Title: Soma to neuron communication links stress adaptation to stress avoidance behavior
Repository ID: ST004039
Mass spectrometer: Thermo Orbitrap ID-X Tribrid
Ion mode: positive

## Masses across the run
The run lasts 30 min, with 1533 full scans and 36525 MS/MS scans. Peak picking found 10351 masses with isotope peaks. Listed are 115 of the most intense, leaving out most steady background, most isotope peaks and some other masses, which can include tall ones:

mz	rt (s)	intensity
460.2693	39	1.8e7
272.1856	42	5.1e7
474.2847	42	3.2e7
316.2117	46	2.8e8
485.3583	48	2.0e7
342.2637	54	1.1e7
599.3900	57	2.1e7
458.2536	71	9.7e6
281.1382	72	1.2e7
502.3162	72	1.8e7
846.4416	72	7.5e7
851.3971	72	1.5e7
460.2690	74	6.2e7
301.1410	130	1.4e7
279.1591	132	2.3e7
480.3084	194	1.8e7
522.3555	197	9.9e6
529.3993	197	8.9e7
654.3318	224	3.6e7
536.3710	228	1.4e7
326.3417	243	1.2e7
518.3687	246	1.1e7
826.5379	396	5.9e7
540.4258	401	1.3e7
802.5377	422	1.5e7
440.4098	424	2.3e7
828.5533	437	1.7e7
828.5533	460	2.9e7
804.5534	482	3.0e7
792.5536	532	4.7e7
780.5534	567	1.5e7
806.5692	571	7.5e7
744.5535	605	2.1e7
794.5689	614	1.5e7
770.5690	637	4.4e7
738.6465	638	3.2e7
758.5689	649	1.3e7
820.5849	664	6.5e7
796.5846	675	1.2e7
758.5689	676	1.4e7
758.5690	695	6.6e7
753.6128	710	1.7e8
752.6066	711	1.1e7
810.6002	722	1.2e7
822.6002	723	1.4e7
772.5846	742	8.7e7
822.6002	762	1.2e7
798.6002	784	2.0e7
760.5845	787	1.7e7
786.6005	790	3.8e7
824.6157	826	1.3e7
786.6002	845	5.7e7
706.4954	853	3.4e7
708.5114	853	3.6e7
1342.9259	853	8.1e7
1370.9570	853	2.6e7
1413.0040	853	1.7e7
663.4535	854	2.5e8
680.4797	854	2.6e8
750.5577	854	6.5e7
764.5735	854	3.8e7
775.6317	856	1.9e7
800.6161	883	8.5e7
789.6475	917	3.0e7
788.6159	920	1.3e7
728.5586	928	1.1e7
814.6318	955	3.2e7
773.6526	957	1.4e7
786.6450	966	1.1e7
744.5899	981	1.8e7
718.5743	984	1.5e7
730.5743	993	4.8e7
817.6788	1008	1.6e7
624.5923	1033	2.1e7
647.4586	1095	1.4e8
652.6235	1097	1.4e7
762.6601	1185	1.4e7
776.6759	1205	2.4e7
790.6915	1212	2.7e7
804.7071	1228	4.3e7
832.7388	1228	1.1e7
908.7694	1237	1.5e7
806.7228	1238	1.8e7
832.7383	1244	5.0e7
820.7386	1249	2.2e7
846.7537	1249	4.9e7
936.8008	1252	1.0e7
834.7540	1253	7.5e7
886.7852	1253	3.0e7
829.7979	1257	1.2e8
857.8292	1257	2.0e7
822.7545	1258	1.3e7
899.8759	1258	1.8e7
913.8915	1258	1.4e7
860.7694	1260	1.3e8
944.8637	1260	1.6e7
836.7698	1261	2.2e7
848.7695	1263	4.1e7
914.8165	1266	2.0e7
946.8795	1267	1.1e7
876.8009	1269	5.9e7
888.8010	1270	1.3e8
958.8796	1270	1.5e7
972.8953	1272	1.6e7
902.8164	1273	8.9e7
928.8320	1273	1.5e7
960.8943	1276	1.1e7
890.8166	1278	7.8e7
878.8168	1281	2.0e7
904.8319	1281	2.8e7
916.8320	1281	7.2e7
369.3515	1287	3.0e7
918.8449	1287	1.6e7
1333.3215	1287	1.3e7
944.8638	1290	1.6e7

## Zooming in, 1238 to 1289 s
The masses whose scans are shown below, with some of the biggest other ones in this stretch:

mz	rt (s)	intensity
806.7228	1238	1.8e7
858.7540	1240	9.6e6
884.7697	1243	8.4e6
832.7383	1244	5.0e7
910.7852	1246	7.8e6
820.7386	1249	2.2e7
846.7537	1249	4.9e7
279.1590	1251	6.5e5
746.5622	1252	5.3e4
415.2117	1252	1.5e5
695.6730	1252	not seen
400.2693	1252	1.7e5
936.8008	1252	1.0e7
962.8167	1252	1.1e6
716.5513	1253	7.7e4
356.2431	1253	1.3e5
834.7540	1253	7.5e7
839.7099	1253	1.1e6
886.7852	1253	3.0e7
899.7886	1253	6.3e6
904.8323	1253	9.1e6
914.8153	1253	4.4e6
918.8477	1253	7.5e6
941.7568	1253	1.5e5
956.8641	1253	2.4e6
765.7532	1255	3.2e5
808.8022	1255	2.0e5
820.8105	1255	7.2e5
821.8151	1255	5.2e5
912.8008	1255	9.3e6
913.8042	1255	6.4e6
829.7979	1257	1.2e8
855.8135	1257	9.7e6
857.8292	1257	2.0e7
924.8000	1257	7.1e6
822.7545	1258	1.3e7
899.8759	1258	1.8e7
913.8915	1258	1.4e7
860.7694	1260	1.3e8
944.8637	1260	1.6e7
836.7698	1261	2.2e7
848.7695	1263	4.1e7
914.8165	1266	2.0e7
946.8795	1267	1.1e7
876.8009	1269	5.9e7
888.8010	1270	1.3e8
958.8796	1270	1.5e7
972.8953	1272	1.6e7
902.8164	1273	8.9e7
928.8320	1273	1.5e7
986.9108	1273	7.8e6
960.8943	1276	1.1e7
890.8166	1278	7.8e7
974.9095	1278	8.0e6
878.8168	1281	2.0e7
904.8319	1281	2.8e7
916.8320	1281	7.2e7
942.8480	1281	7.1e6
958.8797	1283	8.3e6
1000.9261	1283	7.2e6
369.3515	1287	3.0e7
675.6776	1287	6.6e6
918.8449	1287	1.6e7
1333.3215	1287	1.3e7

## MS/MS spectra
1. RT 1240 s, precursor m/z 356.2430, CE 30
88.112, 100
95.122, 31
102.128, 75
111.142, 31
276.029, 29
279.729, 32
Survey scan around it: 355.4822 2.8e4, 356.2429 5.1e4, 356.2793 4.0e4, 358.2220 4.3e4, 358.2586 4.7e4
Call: Tentative composition C19H34NO5+. The spectrum may be mixed.
Annotated peaks: 88.112 C5H14N+; 102.128 C6H16N+

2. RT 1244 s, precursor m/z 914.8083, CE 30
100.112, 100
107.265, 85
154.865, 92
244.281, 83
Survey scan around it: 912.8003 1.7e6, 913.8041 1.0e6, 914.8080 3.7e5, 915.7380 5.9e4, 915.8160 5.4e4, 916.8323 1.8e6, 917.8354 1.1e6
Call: The ion is C58H106NO6+. The selected precursor is its M+2 isotope peak.

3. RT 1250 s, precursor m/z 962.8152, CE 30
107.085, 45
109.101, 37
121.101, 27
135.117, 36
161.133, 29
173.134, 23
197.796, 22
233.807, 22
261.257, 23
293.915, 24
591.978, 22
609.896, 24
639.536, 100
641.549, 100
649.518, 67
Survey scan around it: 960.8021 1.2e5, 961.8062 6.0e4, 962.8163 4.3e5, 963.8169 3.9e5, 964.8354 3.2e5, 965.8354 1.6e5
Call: [M+NH4]+ of TG 59:8, C62H104O6 (rule-based lipid annotation).
Annotated peaks: 107.085 C8H11+; 109.101 C8H13+; 121.101 C9H13+; 135.117 C10H15+; 161.133 C12H17+; 261.257 C19H33+; 639.536 C42H71O4+; 641.549 C42H73O4+; 649.518 C43H69O4+

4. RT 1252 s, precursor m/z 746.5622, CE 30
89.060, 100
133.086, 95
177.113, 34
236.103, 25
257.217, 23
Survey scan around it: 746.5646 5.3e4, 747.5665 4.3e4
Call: Ion C37H80NO13+, likely [M+NH4]+ of C37H76O13; structure open.
Annotated peaks: 89.060 C4H9O2+; 133.086 C6H13O3+; 177.113 C8H17O4+; 236.103 C13H16O4+•
Ranked candidates for C37H76O13 [M+NH4]+: CCCCCCCCCCCCCOCCOCCOCCOCCOCCOCCOCCOCCOCCOCCOCCOCCO (0.18); CC(C)CCCCCCCCCCOCCOCCOCCOCCOCCOCCOCCOCCOCCOCCOCCOCCO (0.03); none of these (0.79)

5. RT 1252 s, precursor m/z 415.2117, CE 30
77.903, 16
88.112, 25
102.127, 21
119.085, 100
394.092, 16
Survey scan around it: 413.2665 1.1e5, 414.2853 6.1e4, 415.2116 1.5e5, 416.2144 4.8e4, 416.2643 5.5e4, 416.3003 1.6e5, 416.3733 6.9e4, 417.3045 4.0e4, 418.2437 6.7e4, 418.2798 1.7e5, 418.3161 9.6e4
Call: By mass alone: 119.085 C9H11+, 102.127 C6H16N+, 88.112 C5H14N+.

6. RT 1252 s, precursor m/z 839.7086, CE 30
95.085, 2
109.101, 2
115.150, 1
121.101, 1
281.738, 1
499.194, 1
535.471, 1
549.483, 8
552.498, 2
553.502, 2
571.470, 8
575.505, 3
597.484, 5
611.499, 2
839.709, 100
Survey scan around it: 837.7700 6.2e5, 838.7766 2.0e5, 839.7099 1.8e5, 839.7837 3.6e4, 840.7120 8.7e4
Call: Tentative composition C52H96NaO6+.
Annotated peaks: 95.085 C7H11+; 109.101 C8H13+; 121.101 C9H13+; 535.471 C34H63O4+; 597.484 C37H66NaO4+; 611.499 C38H68NaO4+; 839.709 C52H96NaO6+ precursor

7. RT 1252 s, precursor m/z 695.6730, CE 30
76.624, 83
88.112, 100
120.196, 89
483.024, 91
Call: Tentative composition C44H88NO4+. The selected precursor is its M+1 isotope peak.

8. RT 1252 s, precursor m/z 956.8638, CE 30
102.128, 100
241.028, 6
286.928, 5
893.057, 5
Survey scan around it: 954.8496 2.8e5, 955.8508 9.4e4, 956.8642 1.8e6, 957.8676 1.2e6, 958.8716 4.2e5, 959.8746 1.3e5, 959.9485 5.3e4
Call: Tentative composition C61H114NO6+. Class: Glycerolipids.

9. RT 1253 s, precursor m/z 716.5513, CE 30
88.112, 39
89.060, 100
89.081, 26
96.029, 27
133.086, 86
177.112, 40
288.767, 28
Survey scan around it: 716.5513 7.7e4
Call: The ion is C36H78NO12+. Class: Organooxygen compounds.
Annotated peaks: 89.060 C4H9O2+; 133.086 C6H13O3+; 177.112 C8H17O4+

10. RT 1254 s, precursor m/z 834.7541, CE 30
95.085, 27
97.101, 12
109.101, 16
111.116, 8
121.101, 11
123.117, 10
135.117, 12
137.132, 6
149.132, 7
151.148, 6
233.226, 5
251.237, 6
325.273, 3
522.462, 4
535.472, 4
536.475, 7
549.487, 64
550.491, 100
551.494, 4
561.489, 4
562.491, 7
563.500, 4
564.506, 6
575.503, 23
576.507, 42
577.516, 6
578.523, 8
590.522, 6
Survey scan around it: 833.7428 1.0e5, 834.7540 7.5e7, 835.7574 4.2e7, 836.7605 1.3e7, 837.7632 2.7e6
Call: Lipid: TG 49:2 (C52H96O6, [M+NH4]+). Sum composition; the individual chains are not resolved.
Annotated peaks: 95.085 C7H11+; 97.101 C7H13+; 109.101 C8H13+; 111.116 C8H15+; 121.101 C9H13+; 123.117 C9H15+; 135.117 C10H15+; 137.132 C10H17+; 149.132 C11H17+; 151.148 C11H19+; 233.226 C17H29+; 251.237 C17H31O+; 549.487 C35H65O4+; 575.503 C37H67O4+

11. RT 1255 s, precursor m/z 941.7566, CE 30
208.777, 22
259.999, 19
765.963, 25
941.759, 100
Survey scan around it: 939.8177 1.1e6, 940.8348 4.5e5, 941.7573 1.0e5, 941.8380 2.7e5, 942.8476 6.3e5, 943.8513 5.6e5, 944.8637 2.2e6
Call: The ion is C60H102NaO6+. This ion alone may not settle the call. The spectrum may be mixed.

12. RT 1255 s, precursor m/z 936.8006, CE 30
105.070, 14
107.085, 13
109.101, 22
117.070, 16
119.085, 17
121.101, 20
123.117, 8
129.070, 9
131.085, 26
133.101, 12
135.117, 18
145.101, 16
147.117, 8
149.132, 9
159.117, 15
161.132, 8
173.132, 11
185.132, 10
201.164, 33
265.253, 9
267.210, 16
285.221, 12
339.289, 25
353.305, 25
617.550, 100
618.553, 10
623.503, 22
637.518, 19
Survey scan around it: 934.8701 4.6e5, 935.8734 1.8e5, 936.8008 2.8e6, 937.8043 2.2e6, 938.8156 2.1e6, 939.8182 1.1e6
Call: Ion C60H106NO6+, likely [M+NH4]+ of C60H102O6; structure open. Class: Glycerolipids.
Annotated peaks: 105.070 C8H9+; 107.085 C8H11+; 109.101 C8H13+; 117.070 C9H9+; 119.085 C9H11+; 121.101 C9H13+; 123.117 C9H15+; 129.070 C10H9+; 131.085 C10H11+; 133.101 C10H13+; 135.117 C10H15+; 145.101 C11H13+; 147.117 C11H15+; 149.132 C11H17+; 159.117 C12H15+; 161.132 C12H17+; 173.132 C13H17+; 185.132 C14H17+; 201.164 C15H21+; 265.253 C18H33O+; 267.210 C20H27+; 285.221 C20H29O+; 339.289 C21H39O3+; 353.305 C22H41O3+; 617.550 C40H73O4+; 623.503 C41H67O4+; 637.518 C42H69O4+

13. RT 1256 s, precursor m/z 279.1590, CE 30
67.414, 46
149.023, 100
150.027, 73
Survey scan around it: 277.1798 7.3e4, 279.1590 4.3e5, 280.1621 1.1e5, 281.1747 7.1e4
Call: The ion is C16H23O4+. A better scan would help confirm this. Some main peaks are unassigned, so the spectrum may be mixed.

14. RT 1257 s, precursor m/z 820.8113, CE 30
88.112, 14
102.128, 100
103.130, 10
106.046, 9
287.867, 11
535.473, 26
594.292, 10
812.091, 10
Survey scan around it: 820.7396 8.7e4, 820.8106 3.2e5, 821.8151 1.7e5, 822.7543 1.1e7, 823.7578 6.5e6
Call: By mass alone: 102.128 C6H16N+, 88.112 C5H14N+.

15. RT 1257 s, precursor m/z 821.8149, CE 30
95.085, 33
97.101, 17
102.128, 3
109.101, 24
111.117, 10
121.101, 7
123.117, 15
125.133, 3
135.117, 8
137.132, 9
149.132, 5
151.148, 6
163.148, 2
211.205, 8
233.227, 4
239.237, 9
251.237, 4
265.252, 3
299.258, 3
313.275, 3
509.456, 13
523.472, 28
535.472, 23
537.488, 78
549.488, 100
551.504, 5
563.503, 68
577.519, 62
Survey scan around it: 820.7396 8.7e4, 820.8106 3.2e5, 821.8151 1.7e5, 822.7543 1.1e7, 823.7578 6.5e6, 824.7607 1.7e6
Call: By mass alone: 151.148 C11H19+, 149.132 C11H17+, 137.132 C10H17+, 135.117 C10H15+, 123.117 C9H15+, 121.101 C9H13+, 111.117 C8H15+, 109.101 C8H13+, 97.101 C7H13+, 95.085 C7H11+.

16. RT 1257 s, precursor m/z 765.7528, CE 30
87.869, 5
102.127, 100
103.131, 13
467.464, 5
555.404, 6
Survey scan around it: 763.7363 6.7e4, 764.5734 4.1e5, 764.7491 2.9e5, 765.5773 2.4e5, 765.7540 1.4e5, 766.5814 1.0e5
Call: Tentative composition C49H98NO4+. The selected precursor is its M+1 isotope peak. The spectrum may be mixed.

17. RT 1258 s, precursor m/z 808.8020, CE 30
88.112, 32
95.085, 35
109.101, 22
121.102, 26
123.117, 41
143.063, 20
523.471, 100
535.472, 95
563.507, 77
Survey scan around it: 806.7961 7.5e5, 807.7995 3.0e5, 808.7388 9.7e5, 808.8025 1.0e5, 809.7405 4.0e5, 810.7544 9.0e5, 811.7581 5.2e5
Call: By mass alone: 123.117 C9H15+, 109.101 C8H13+, 95.085 C7H11+, 88.112 C5H14N+. The spectrum may be mixed.

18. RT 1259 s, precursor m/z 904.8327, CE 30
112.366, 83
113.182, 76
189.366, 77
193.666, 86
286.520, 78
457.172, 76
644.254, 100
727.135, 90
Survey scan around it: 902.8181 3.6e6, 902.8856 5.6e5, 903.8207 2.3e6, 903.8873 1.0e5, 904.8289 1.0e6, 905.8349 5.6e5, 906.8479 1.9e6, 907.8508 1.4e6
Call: The ion is C57H110NO6+. A better scan would help confirm this. Some main peaks are unassigned, so the spectrum may be mixed.

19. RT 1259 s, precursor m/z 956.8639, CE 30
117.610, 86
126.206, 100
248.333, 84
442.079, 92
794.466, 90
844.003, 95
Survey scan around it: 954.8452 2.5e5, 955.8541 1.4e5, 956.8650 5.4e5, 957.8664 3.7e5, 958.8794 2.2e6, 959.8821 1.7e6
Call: Tentative composition C61H114NO6+. Some main peaks are unassigned, so the spectrum may be mixed.

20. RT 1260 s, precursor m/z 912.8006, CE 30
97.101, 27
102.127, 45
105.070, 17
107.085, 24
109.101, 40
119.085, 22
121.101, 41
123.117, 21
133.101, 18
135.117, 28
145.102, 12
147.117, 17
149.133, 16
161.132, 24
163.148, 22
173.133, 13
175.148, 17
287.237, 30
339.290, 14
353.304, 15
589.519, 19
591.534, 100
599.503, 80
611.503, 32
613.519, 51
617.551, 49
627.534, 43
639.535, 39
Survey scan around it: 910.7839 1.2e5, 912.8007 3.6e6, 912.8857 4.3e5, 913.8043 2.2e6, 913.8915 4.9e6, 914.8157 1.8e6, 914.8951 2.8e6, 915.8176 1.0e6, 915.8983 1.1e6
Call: The ion is C58H106NO6+. Class: Glycerolipids.
Annotated peaks: 97.101 C7H13+; 105.070 C8H9+; 107.085 C8H11+; 109.101 C8H13+; 119.085 C9H11+; 121.101 C9H13+; 123.117 C9H15+; 133.101 C10H13+; 135.117 C10H15+; 145.102 C11H13+; 147.117 C11H15+; 149.133 C11H17+; 161.132 C12H17+; 163.148 C12H19+; 173.133 C13H17+; 175.148 C13H19+; 287.237 C20H31O+; 353.304 C22H41O3+; 589.519 C38H69O4+; 591.534 C38H71O4+; 599.503 C39H67O4+; 611.503 C40H67O4+; 613.519 C40H69O4+; 617.551 C40H73O4+; 627.534 C41H71O4+; 639.535 C42H71O4+

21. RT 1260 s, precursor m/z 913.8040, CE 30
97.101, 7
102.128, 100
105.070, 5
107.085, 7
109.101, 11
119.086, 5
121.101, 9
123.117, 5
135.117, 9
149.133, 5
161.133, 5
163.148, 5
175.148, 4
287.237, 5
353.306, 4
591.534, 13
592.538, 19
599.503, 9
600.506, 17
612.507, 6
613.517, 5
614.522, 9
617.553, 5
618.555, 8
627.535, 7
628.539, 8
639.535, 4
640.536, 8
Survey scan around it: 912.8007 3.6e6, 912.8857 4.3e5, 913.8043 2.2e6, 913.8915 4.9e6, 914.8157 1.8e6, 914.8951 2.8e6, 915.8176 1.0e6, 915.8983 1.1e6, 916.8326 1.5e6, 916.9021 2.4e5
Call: Tentative composition C58H106NO6+. The selected precursor is its M+1 isotope peak. The spectrum may be mixed.

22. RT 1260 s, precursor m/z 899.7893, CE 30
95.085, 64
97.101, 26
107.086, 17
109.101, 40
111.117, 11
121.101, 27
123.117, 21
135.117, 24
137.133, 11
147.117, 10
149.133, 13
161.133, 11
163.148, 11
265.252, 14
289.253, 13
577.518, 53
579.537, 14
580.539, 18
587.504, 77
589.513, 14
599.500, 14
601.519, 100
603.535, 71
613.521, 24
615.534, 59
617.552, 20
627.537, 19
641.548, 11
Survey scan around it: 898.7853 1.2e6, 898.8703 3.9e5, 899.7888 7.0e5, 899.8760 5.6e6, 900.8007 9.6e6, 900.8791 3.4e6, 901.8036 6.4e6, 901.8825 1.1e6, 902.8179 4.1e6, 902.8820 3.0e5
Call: Tentative composition C57H104NO6+. The spectrum may be mixed.

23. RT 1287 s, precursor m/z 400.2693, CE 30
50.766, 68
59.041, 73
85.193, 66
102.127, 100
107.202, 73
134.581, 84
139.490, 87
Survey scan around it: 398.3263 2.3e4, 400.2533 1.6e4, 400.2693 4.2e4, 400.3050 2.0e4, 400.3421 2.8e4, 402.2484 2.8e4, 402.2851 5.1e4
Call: Tentative composition C21H38NO6+. A better scan would help confirm this. Some main peaks are unassigned, so the spectrum may be mixed. The spectrum may be mixed.

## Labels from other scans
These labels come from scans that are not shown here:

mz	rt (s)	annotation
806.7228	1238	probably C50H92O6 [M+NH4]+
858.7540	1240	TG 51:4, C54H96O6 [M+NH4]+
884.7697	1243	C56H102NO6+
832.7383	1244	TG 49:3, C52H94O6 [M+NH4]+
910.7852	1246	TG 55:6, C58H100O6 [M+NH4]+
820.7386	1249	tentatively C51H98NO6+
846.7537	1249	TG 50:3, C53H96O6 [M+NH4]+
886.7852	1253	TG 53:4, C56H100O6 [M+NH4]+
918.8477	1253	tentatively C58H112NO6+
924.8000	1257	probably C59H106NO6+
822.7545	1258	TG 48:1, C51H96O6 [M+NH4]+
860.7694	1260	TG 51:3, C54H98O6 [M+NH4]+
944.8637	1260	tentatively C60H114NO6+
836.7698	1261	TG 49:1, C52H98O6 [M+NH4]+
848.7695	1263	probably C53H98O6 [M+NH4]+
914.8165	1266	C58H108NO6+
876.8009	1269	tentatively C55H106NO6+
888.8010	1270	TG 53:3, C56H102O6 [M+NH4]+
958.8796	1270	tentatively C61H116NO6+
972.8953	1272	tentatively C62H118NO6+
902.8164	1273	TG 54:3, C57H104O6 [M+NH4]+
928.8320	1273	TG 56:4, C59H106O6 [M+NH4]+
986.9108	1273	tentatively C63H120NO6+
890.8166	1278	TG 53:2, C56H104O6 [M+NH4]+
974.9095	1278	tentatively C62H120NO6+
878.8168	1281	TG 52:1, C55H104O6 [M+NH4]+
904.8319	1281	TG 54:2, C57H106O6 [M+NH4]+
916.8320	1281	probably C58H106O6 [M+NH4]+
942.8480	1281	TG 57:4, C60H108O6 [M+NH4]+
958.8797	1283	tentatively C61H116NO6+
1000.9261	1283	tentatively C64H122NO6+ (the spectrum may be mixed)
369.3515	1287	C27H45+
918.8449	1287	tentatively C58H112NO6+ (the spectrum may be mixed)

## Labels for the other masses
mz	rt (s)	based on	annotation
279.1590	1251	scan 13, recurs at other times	probably C16H23O4+ (the spectrum may be mixed) (perhaps background, or a peak's tail)
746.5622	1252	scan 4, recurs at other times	probably C37H76O13 [M+NH4]+ (perhaps background, or a peak's tail)
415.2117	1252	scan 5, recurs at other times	unlabelled (perhaps background, or a peak's tail)
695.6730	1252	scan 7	perhaps an isotope peak of C44H88NO4+ (not in the survey scan, so doubtful)
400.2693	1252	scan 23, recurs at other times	tentatively C21H38NO6+ (the spectrum may be mixed) (perhaps background, or a peak's tail)
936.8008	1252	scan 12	probably C60H102O6 [M+NH4]+
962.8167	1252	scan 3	TG 59:8, C62H104O6 [M+NH4]+
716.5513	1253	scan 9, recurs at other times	C36H78NO12+ (perhaps background, or a peak's tail)
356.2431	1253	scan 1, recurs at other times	tentatively C19H34NO5+ (the spectrum may be mixed) (perhaps background, or a peak's tail)
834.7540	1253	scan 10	TG 49:2, C52H96O6 [M+NH4]+
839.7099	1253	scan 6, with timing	probably [M+Na]+ of the molecule that gives 834.7540 (TG 49:2)
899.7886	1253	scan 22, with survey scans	probably an isotope peak of 898.7852
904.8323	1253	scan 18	probably C57H110NO6+ (the spectrum may be mixed)
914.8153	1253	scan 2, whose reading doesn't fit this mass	unlabelled
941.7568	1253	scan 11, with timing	probably [M+Na]+ of the molecule that gives 936.8008 (C60H102O6)
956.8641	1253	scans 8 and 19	tentatively C61H114NO6+
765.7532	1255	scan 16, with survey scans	probably an isotope peak of 764.7489
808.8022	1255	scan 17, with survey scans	probably an isotope peak of 806.7960
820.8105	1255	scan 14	unlabelled
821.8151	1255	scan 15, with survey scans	probably an isotope peak of 820.8105
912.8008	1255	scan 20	C58H106NO6+
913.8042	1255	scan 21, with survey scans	probably an isotope peak of 912.8008
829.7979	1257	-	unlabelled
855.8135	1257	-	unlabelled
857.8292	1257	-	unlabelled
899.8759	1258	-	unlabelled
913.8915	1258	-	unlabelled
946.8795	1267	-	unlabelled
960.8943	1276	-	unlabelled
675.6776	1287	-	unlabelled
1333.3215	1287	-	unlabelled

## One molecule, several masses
- At 1252 s, 2 masses probably come from one molecule, C60H102O6: 936.8008 [M+NH4]+ and 941.7568 [M+Na]+.
- At 1253 s, 2 masses probably come from one molecule, TG 49:2 (C52H96O6): 834.7540 [M+NH4]+ and 839.7099 [M+Na]+.